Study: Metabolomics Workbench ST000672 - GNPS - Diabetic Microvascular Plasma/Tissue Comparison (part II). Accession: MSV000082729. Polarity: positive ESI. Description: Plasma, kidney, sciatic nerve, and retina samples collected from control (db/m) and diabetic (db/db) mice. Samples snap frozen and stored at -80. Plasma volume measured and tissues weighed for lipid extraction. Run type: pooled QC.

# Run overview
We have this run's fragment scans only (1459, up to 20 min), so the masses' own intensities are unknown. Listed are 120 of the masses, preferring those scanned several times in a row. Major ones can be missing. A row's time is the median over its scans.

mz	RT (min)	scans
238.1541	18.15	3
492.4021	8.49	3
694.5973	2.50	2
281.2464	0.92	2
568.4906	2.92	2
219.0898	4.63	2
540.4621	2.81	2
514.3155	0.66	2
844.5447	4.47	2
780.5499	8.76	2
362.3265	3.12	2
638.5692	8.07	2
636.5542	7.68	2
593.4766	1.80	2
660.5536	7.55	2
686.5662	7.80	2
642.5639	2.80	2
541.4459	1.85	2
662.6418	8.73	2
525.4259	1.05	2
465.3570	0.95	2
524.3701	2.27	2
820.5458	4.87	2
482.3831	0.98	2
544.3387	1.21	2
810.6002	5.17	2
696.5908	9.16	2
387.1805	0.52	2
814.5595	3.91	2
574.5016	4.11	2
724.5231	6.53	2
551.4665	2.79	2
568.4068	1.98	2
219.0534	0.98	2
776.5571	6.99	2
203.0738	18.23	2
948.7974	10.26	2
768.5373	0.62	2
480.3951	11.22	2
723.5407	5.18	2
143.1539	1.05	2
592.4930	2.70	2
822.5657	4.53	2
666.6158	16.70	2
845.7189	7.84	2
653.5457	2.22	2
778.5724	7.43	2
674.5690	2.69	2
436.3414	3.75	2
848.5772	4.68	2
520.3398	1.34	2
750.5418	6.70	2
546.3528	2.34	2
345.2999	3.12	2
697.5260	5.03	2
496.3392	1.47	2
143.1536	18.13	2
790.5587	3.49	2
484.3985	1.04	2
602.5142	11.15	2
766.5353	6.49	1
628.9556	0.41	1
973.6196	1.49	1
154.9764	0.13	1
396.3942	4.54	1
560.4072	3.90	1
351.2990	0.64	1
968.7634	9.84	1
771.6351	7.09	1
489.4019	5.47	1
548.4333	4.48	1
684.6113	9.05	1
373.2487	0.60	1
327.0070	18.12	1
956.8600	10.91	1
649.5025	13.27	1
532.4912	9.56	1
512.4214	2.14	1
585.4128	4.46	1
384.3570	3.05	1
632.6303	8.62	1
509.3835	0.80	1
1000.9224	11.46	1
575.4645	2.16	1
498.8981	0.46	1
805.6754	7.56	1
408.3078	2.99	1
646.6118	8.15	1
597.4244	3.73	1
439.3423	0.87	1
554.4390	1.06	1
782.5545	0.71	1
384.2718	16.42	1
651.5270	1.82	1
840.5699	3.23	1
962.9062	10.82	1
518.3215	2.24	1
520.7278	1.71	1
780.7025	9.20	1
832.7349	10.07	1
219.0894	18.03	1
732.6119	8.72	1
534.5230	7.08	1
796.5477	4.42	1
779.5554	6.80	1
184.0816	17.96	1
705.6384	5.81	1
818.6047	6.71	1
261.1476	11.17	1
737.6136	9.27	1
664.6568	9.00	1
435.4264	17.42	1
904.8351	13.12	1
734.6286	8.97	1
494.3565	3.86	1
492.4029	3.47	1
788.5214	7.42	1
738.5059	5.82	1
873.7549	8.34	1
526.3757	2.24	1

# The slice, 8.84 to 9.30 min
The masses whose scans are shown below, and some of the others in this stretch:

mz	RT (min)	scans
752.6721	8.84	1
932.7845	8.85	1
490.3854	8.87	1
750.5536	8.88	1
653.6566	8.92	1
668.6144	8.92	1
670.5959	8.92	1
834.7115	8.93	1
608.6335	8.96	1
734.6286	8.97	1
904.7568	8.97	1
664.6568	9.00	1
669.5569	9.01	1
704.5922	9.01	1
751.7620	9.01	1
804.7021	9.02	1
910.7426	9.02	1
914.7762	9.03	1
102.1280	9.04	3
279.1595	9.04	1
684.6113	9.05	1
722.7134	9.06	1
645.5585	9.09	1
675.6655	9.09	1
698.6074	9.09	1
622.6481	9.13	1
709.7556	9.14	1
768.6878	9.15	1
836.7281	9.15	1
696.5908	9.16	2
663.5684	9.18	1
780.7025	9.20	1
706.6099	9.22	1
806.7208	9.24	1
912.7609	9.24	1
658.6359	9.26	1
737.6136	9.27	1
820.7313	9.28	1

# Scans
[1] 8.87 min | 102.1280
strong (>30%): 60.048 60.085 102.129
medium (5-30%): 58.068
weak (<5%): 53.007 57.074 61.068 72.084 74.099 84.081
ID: Tentative composition C6H16N+.

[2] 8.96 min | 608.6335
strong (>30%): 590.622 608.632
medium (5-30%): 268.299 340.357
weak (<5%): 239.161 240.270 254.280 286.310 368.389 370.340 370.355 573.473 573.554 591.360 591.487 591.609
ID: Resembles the [M+H]+ spectrum of Cer 40:0;O2 (m/z 624.6289); the precursor differs by -O. 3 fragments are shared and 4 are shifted. Ion C40H82NO2+, neutral C40H81NO2. Probably one oxygen fewer (a deoxy form); the site is not known. The formula is firmer than the structure.
Peak assignments: 268.299 = C18H38N+; 286.310 = C18H40NO+; 340.357 = C22H46NO+; 368.389 = C24H50NO+; 590.622 = C40H80NO+ loss of H2O; 608.632 = precursor

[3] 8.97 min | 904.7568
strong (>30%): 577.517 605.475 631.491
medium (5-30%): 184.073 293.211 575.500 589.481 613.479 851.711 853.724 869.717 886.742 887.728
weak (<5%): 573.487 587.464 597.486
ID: Tentative: TG 52:4;O2 (C55H98O8, [M+NH4]+). Only the total of carbons and double bonds is known.
Peak assignments: 293.211 = C18H29O3+; 577.517 = C37H69O4+; 605.475 = C37H65O6+; 631.491 = C39H67O6+

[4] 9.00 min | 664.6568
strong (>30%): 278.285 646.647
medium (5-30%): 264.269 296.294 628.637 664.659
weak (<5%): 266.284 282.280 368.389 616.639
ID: Composition C43H86NO3+; not identified further. (p = 1.00). Class: Sphingolipids.
Peak assignments: 264.269 = C18H34N+; 266.284 = C18H36N+; 278.285 = C19H36N+; 296.294 = C19H38NO+; 628.637 = C43H82NO+ loss of 2 H2O; 646.647 = C43H84NO2+ loss of H2O; 664.659 = precursor

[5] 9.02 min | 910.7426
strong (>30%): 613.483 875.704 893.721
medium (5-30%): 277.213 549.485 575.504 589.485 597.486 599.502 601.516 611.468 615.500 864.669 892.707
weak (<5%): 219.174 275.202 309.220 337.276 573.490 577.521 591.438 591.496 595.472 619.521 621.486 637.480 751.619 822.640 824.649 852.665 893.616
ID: Composition C55H101NNaO7+; not identified further. Another ion of the same compound would help confirm this. (p = 0.97).
Peak assignments: 277.213 = C16H30NaO2+; 601.516 = C37H70NaO4+; 611.468 = C37H64NaO5+; 893.721 = C55H98NaO7+ loss of NH3

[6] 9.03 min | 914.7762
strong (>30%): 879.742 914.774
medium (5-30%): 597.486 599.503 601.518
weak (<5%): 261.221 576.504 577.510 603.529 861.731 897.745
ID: Tentative composition C57H104NO7+.
Peak assignments: 597.486 = C39H65O4+; 599.503 = C39H67O4+; 601.518 = C39H69O4+; 879.742 = C57H99O6+ loss of H2O + NH3; 914.774 = precursor

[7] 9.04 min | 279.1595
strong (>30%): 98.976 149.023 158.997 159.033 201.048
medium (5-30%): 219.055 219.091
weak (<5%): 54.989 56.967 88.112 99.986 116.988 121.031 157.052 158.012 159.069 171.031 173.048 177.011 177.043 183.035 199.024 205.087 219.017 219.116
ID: Probably not a sample metabolite as such: calcium adduct ion, CaC10H27N2O4+. (p = 0.73)

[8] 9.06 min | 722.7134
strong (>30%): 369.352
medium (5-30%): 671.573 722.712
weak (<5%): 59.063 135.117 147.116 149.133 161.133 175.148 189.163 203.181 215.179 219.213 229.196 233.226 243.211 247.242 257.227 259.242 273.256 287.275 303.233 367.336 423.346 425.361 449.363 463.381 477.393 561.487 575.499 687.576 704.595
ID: Candidate ion formulas, none certain: C50H92NO+, score 0.69. Top candidate: [M+NH4]+ of C50H88O.

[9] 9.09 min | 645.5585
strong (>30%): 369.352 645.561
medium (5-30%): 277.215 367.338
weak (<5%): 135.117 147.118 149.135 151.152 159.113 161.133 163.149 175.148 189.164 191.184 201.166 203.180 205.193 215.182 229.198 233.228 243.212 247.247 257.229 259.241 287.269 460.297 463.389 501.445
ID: Tentatively the lipid CE 18:4 (C45H72O2, [M+H]+). (p = 0.60).
Peak assignments: 161.133 = C12H17+; 277.215 = C18H29O2+; 367.338 = C27H43+; 369.352 = C27H45+; 645.561 = precursor

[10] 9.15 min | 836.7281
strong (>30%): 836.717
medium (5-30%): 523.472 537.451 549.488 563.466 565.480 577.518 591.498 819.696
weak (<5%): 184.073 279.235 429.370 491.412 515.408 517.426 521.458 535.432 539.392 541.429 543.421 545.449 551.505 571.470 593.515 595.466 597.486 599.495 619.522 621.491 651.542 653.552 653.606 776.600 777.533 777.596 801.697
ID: Composition C51H98NO7+; not identified further. (p = 0.99).
Peak assignments: 491.412 = C31H55O4+; 521.458 = C33H61O4+; 523.472 = C33H63O4+; 537.451 = C33H61O5+; 549.488 = C35H65O4+; 563.466 = C35H63O5+; 577.518 = C37H69O4+; 591.498 = C37H67O5+; 619.522 = C38H69NO5+•; 653.606 = C41H81O5+ loss of C10H17NO2

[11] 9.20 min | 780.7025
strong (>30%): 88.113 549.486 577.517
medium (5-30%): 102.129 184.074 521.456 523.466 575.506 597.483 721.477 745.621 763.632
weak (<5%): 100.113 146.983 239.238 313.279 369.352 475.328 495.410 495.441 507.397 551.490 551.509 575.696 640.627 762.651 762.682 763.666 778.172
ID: Composition C48H94NO6+; not identified further. (p = 0.94).
Peak assignments: 495.441 = C31H59O4+; 521.456 = C33H61O4+; 549.486 = C35H65O4+; 577.517 = C37H69O4+

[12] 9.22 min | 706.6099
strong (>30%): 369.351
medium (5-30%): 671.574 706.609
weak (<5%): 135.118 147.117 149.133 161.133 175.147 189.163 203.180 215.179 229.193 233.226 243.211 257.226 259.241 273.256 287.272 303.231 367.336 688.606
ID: [M+NH4]+ of CE 20:4;O, C47H76O3. (p = 0.99).
Peak assignments: 303.231 = C20H31O2+; 367.336 = C27H43+; 369.351 = C27H45+; 671.574 = C47H75O2+ loss of H2O + NH3; 706.609 = precursor

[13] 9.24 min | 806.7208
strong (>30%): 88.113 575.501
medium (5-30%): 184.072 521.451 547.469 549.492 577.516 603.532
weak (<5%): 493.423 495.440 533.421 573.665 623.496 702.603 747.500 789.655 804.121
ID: Composition C50H96NO6+; not identified further. (p = 0.98).
Peak assignments: 575.501 = C37H67O4+

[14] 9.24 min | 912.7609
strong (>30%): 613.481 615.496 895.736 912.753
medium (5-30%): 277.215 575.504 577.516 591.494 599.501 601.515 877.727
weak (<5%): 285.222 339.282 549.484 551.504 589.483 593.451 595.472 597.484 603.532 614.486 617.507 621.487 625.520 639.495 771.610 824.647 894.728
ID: [M+NH4]+ of C57H98O7. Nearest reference: TG 54:6;O; the fit is partial. Only the total of carbons and double bonds is known.
Peak assignments: 277.215 = C18H29O2+; 613.481 = C39H65O5+; 615.496 = C39H67O5+; 895.736 = C57H99O7+ loss of NH3

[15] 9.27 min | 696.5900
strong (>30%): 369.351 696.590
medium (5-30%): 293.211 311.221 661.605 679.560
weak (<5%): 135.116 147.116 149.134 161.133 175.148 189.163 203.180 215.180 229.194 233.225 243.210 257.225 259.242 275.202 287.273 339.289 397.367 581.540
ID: Ion C45H78NO4+, likely [M+NH4]+ of C45H74O4; structure open. (p = 0.98).
Peak assignments: 293.211 = C18H29O3+; 311.221 = C18H31O4+; 369.351 = C27H45+; 696.590 = precursor

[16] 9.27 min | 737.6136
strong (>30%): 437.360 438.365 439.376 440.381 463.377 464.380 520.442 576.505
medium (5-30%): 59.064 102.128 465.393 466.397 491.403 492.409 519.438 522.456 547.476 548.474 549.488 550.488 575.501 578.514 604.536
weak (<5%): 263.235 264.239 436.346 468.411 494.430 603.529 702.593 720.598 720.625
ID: Tentative composition C47H81N2O4+. Another ion of the same compound would help confirm this.

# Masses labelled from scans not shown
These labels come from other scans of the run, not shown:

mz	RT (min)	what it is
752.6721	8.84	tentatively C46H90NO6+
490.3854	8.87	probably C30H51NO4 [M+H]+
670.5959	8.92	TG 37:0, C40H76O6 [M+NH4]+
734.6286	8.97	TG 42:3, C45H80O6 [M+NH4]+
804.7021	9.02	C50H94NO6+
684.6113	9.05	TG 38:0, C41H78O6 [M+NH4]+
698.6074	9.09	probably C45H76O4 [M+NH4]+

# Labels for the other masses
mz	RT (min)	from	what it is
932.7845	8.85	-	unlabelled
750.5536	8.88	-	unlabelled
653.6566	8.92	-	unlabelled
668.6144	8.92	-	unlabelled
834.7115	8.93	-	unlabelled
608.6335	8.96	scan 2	probably C40H81NO2 [M+H]+
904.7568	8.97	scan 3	tentatively TG 52:4;O2 or an isomer, C55H98O8 [M+NH4]+
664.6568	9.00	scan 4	C43H86NO3+
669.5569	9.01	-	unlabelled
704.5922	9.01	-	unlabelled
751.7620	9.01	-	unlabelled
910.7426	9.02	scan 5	probably C55H101NNaO7+
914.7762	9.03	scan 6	tentatively C57H104NO7+
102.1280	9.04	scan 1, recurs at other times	tentatively C6H16N+ (perhaps background, or a peak's tail)
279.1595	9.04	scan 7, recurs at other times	probably a calcium adduct ion (perhaps background, or a peak's tail)
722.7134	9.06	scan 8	unlabelled
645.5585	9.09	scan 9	tentatively CE 18:4, C45H72O2 [M+H]+
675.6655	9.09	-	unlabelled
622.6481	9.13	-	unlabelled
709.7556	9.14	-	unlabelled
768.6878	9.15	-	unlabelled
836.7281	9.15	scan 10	C51H98NO7+
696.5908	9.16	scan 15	probably C45H74O4 [M+NH4]+
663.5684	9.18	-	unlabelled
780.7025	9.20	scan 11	C48H94NO6+
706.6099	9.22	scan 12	CE 20:4;O, C47H76O3 [M+NH4]+
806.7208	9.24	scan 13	C50H96NO6+
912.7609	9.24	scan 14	tentatively TG 54:6;O or an isomer, C57H98O7 [M+NH4]+
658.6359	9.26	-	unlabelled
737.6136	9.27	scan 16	tentatively C47H81N2O4+
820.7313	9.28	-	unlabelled